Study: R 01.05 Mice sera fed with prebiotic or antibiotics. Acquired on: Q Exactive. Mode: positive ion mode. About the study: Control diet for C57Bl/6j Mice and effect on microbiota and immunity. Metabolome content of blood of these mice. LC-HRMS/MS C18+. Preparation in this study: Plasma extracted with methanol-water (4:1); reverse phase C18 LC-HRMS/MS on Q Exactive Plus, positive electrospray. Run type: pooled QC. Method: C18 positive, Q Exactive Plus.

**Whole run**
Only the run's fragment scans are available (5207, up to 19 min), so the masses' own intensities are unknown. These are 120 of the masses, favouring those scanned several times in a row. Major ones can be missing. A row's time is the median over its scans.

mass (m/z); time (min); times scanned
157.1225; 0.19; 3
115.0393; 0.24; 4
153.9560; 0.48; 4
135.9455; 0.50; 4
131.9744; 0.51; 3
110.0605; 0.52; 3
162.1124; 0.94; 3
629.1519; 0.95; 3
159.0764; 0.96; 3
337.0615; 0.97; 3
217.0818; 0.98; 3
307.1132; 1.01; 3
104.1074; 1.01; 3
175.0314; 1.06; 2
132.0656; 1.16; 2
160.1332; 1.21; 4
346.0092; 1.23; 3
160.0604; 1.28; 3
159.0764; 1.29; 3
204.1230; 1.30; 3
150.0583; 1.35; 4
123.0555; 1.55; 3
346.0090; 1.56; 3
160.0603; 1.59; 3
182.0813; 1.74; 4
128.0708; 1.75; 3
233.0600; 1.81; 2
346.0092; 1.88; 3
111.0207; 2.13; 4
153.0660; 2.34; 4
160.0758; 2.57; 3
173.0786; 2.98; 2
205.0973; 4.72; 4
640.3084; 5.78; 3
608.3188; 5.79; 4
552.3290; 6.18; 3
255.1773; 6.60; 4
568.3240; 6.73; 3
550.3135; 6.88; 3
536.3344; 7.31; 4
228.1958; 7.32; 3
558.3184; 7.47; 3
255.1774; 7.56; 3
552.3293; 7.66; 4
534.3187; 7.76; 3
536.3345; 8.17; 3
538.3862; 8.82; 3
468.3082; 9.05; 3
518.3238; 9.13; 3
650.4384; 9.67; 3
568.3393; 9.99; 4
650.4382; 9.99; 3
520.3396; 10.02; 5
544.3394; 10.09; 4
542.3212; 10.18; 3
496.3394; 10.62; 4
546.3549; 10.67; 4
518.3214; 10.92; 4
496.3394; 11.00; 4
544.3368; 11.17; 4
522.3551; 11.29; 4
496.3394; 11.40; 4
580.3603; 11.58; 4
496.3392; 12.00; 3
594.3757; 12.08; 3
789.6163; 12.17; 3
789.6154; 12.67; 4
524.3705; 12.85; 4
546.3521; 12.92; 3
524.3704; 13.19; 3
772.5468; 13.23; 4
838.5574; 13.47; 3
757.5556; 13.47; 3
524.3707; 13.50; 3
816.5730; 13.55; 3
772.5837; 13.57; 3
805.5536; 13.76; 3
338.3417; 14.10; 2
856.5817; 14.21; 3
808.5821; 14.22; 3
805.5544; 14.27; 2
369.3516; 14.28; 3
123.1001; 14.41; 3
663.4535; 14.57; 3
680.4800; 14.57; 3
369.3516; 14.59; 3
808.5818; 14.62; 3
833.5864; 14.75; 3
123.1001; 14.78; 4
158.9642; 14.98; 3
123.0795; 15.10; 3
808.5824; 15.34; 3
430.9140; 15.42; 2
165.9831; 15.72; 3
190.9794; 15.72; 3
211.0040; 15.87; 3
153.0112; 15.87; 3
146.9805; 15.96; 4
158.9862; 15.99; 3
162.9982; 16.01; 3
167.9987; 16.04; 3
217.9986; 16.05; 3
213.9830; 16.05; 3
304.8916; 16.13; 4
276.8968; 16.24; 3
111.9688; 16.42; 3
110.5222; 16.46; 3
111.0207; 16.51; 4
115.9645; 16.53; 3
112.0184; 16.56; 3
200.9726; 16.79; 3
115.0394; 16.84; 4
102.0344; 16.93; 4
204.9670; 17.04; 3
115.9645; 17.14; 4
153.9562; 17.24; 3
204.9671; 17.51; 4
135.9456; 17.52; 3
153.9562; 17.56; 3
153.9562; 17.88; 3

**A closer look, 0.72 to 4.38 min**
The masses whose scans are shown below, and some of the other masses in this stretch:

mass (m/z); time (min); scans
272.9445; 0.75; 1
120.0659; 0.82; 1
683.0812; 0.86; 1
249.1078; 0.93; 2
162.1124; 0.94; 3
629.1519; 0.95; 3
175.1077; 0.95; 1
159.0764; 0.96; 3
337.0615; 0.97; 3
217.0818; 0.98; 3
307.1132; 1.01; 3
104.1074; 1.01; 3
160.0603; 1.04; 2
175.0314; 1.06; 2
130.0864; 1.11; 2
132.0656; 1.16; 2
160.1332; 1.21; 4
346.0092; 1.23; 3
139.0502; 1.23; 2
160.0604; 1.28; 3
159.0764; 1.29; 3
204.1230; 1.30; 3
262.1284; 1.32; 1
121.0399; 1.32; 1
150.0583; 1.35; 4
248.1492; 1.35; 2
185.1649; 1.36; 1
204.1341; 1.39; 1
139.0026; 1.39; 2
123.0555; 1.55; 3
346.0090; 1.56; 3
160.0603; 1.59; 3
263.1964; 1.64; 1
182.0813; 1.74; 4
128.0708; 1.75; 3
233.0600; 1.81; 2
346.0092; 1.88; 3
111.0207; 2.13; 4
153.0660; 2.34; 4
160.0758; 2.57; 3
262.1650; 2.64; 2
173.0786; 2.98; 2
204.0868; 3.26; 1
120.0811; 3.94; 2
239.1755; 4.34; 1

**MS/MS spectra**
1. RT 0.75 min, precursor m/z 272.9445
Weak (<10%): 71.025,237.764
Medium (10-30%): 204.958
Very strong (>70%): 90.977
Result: Reads as inorganic or metal-containing ion. Estimated probability 0.65.

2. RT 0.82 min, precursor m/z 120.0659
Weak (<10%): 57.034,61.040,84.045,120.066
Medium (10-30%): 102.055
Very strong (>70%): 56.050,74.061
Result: Ion C4H10NO3+, likely [M+H]+ of C4H9NO3; structure open. Estimated probability 1.00.
Ranked candidates for C4H9NO3 [M+H]+:
- threonine, CC(O)C(N)C(=O)O (0.16)
- something else (0.84)
Peak formulas, by exact mass:
- 56.050 C3H6N+ (CH2O2 + H2O lost)
- 57.034 C3H5O+ (CH5NO2 lost)
- 74.061 C3H8NO+ (CH2O2 lost)
- 102.055 C4H8NO2+ (H2O lost)
- 120.066 C4H10NO3+ precursor

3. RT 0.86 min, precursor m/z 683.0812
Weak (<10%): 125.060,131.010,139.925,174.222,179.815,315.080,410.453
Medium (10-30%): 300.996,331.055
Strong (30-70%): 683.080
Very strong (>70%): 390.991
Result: Small ions: 125.060 C7H9O2+. Ranked ion formulas (unconfirmed): C19H28N2O23P+, score 0.08. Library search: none.

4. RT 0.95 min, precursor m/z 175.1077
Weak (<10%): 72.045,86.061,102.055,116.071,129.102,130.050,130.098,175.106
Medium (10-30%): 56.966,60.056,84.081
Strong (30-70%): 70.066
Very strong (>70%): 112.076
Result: Ion C7H15N2O3+, likely [M+H]+ of C7H14N2O3; structure open. Estimated probability 0.82. Likely class: Carboxylic acids and derivatives.
Peak formulas, by exact mass:
- 70.066 C4H8N+ (C3H7NO3 lost)
- 72.045 C3H6NO+ (C4H9NO2 lost)
- 84.081 C5H10N+ (C2H5NO3 lost)
- 86.061 C4H8NO+ (C3H7NO2 lost)
- 112.076 C6H10NO+ (CH5NO2 lost)
- 116.071 C5H10NO2+ (C2H5NO lost)
- 130.050 C5H8NO3+ (C2H7N lost)

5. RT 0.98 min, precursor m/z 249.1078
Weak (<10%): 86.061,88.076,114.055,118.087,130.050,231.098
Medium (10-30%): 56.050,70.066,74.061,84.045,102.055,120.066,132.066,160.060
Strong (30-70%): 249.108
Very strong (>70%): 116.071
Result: Ion C9H17N2O6+, likely [M+H]+ of C9H16N2O6; structure open. Estimated probability 0.96.
Ranked candidates for C9H16N2O6 [M+H]+:
- 2-[2-[bis(carboxymethyl)amino]ethyl-methylamino]acetic acid, CN(CCN(CC(=O)O)CC(=O)O)CC(=O)O (0.49)
- CC(NCCN(CC(=O)O)CC(=O)O)C(=O)O (in silico) (0.06)
- something else (0.45)
Peak formulas, by exact mass:
- 56.050 C3H6N+ (C6H11NO6 lost)
- 70.066 C4H8N+ (C5H9NO6 lost)
- 74.061 C3H8NO+ (C6H9NO5 lost)
- 84.045 C4H6NO+ (C5H11NO5 lost)
- 88.076 C4H10NO+ (C5H7NO5 lost)
- 102.055 C4H8NO2+ (C5H9NO4 lost)
- 114.055 C5H8NO2+ (C4H9NO4 lost)
- 116.071 C5H10NO2+ (C4H7NO4 lost)
- 118.087 C5H12NO2+ (C4H5NO4 lost)
- 120.066 C4H10NO3+ (C5H7NO3 lost)
- 130.050 C5H8NO3+ (C4H9NO3 lost)
- 132.066 C5H10NO3+ (C4H7NO3 lost)
- 160.060 C6H10NO4+ (C3H7NO2 lost)
- 249.108 C9H17N2O6+ precursor

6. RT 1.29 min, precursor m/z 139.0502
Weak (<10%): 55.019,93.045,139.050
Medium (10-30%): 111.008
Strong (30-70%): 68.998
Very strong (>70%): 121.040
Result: Ion C6H7N2O2+, likely [M+H]+ of C6H6N2O2; structure open. Estimated probability 1.00.
Ranked candidates for C6H6N2O2 [M+H]+:
- 2-aminonicotinic acid, Nc1ncccc1C(=O)O (0.17)
- Urocanic acid, O=C(O)C=Cc1cnc[nH]1 (0.11)
- 2-methanimidoyl-1H-pyrrole-3-carboxylic acid, N=Cc1[nH]ccc1C(=O)O (0.04)
- 1H-diazepine-4-carboxylic acid, O=C(O)C1=CC=CNN=C1 (0.04)
- 1H-1,4-diazepine-6-carboxylic acid, O=C(O)C1=CNC=CN=C1 (0.04)
- something else (0.60)
Peak formulas, by exact mass:
- 55.019 C3H3O+ (C3H4N2O lost)
- 68.998 C3HO2+ (C3H6N2 lost)
- 93.045 C5H5N2+ (CH2O2 lost)
- 121.040 C6H5N2O+ (H2O lost)
- 139.050 C6H7N2O2+ precursor

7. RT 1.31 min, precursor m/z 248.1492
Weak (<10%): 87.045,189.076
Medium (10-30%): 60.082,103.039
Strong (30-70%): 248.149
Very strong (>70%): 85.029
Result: [M+H]+ of CAR 4:0;O, C11H21NO5 (rule-based lipid annotation). Only the carbons, unsaturation and extra oxygens of the chain are known.
Peak formulas, by exact mass:
- 60.082 C3H10N+ (C8H12O5 lost)
- 85.029 C4H5O2+ (C7H17NO3 lost)
- 87.045 C4H7O2+ (C7H15NO3 lost)
- 103.039 C4H7O3+ (C7H15NO2 lost)
- 189.076 C8H13O5+ (C3H9N lost)
- 248.149 C11H22NO5+ precursor

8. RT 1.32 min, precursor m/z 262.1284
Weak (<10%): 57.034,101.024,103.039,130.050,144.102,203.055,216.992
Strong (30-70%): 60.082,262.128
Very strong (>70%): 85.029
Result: CAR 4:1;O2, C11H19NO6, [M+H]+ (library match).
Peak formulas, by exact mass:
- 57.034 C3H5O+
- 60.082 C3H10N+
- 85.029 C4H5O2+ (C7H15NO4 lost)
- 101.024 C4H5O3+ (C7H15NO3 lost)
- 103.039 C4H7O3+ (C7H13NO3 lost)
- 144.102 C7H14NO2+ (C4H6O4 lost)
- 203.055 C8H11O6+ (C3H9N lost)
- 262.128 C11H20NO6+ precursor

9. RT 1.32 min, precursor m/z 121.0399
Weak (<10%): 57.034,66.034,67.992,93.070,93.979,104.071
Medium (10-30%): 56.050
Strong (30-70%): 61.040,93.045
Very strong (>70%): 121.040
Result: Composition C6H5N2O+; not identified further.

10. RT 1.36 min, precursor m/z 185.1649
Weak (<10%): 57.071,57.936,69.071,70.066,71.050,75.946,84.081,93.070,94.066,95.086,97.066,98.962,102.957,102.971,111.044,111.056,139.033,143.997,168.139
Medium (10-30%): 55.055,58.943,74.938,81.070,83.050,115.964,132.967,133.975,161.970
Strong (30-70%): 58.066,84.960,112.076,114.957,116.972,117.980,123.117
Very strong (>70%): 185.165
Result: Composition C10H21N2O+; not identified further.

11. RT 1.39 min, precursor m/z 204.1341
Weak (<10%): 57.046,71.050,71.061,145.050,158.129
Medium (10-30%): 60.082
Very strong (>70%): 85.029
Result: Ion formula probably C8H18N3O3+. Estimated probability 0.58.
Peak formulas, by exact mass:
- 60.082 C3H10N+ (C5H8N2O3 lost)
- 71.050 C4H7O+ (C4H11N3O2 lost)
- 71.061 C3H7N2+ (C5H11NO3 lost)
- 85.029 C4H5O2+ (C4H13N3O lost)

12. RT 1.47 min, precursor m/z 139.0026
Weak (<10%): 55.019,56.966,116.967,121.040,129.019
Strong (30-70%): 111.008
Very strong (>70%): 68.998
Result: Composition C6H3O4+; not identified further. Estimated probability 1.00.
Ranked candidates for C6H4O5 [M+H-H2O]+:
- 2-hydroxy-6-oxopyran-4-carboxylic acid, O=C(O)c1cc(O)oc(=O)c1 (0.05)
- 4-hydroxy-6-oxopyran-3-carboxylic acid, O=C(O)c1coc(=O)cc1O (0.05)
- 4-hydroxy-6-oxopyran-2-carboxylic acid, O=C(O)c1cc(O)cc(=O)o1 (0.04)
- something else (0.86)
Peak formulas, by exact mass:
- 55.019 C3H3O+ (C3O3 lost)
- 68.998 C3HO2+ (C3H2O2 lost)
- 111.008 C5H3O3+ (CO lost)

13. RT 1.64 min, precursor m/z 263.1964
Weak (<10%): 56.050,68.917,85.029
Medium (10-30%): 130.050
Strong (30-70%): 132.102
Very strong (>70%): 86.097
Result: Composition C12H27N2O4+; not identified further. Estimated probability 1.00. Likely class: Carboxylic acids and derivatives.
Peak formulas, by exact mass:
- 56.050 C3H6N+
- 86.097 C5H12N+ (C7H15NO4 lost)
- 130.050 C5H8NO3+
- 132.102 C6H14NO2+ (C6H13NO2 lost)

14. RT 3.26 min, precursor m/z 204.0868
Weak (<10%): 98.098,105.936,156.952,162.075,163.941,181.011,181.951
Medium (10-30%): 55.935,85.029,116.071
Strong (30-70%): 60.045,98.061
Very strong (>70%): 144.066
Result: Ion C8H14NO5+, likely [M+H]+ of C8H13NO5; structure open. Estimated probability 0.95.
Ranked candidates for C8H13NO5 [M+H]+:
- 2-[acetyl(methyl)amino]pentanedioic acid, CC(=O)N(C)C(CCC(=O)O)C(=O)O (0.09)
- N2-Acetyl-aminoadipate, CC(=O)NC(CCCC(=O)O)C(=O)O (0.08)
- something else (0.83)
Peak formulas, by exact mass:
- 60.045 C2H6NO+ (C6H8O4 lost)
- 85.029 C4H5O2+ (C4H9NO3 lost)
- 98.061 C5H8NO+ (C3H6O4 lost)
- 116.071 C5H10NO2+ (C3H4O3 lost)
- 144.066 C6H10NO3+ (C2H4O2 lost)

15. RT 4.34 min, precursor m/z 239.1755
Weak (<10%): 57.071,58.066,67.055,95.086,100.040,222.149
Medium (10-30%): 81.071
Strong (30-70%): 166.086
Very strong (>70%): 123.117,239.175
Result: Ion C13H23N2O2+, likely [M+H]+ of C13H22N2O2; structure open. Estimated probability 0.99.
Ranked candidates for C13H22N2O2 [M+H]+:
- 1-(2,2,6,6-tetramethylpiperidin-4-yl)pyrrolidine-2,5-dione, CC1(C)CC(N2C(=O)CCC2=O)CC(C)(C)N1 (0.49)
- 1-(2,2,6,6-tetramethylpiperidin-4-yl)pyrrolidine-2,4-dione, CC1(C)CC(N2CC(=O)CC2=O)CC(C)(C)N1 (0.12)
- 3-(2,2,6,6-tetramethylpiperidin-4-yl)pyrrolidine-2,5-dione, CC1(C)CC(C2CC(=O)NC2=O)CC(C)(C)N1 (0.04)
- something else (0.35)
Peak formulas, by exact mass:
- 57.071 C4H9+ (C9H14N2O2 lost)
- 58.066 C3H8N+ (C10H15NO2 lost)
- 67.055 C5H7+ (C8H16N2O2 lost)
- 81.071 C6H9+ (C7H14N2O2 lost)
- 95.086 C7H11+ (C6H12N2O2 lost)
- 123.117 C9H15+ (C4H8N2O2 lost)
- 166.086 C9H12NO2+ (C4H11N lost)
- 239.175 C13H23N2O2+ precursor

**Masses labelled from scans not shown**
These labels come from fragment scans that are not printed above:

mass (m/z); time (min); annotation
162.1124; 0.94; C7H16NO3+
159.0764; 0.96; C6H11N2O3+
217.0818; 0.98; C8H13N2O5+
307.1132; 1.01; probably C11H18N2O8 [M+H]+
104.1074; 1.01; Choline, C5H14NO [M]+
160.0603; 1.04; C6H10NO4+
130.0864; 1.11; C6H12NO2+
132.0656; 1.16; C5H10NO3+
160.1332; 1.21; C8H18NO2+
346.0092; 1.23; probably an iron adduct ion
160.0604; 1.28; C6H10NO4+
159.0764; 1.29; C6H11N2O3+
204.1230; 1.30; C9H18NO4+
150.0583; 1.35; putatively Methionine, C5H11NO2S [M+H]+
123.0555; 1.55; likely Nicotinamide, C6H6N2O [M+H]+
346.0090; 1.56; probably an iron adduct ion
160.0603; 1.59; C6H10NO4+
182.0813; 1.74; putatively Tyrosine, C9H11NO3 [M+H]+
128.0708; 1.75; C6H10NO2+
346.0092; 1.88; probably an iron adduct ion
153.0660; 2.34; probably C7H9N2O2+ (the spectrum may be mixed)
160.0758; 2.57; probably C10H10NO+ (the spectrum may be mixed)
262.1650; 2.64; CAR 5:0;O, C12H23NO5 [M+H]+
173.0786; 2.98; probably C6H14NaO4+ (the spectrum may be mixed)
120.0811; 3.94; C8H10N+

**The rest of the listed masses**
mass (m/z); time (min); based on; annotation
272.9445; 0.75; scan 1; probably an inorganic or metal-containing ion
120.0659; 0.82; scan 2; probably C4H9NO3 [M+H]+
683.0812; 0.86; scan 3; unknown
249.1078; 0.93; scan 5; probably C9H16N2O6 [M+H]+
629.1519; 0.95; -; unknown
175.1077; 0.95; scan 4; probably C7H14N2O3 [M+H]+
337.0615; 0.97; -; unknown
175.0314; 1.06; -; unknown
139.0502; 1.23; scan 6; probably C6H6N2O2 [M+H]+
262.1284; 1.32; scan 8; putatively CAR 4:1;O2, C11H19NO6 [M+H]+
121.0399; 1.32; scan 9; probably C6H5N2O+
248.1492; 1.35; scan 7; CAR 4:0;O, C11H21NO5 [M+H]+
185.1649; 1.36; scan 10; probably C10H21N2O+
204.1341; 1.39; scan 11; tentatively C8H18N3O3+
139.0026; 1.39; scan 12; C6H3O4+
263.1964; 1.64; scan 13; C12H27N2O4+
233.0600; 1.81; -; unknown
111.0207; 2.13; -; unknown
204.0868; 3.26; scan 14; probably C8H13NO5 [M+H]+
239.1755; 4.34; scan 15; probably C13H22N2O2 [M+H]+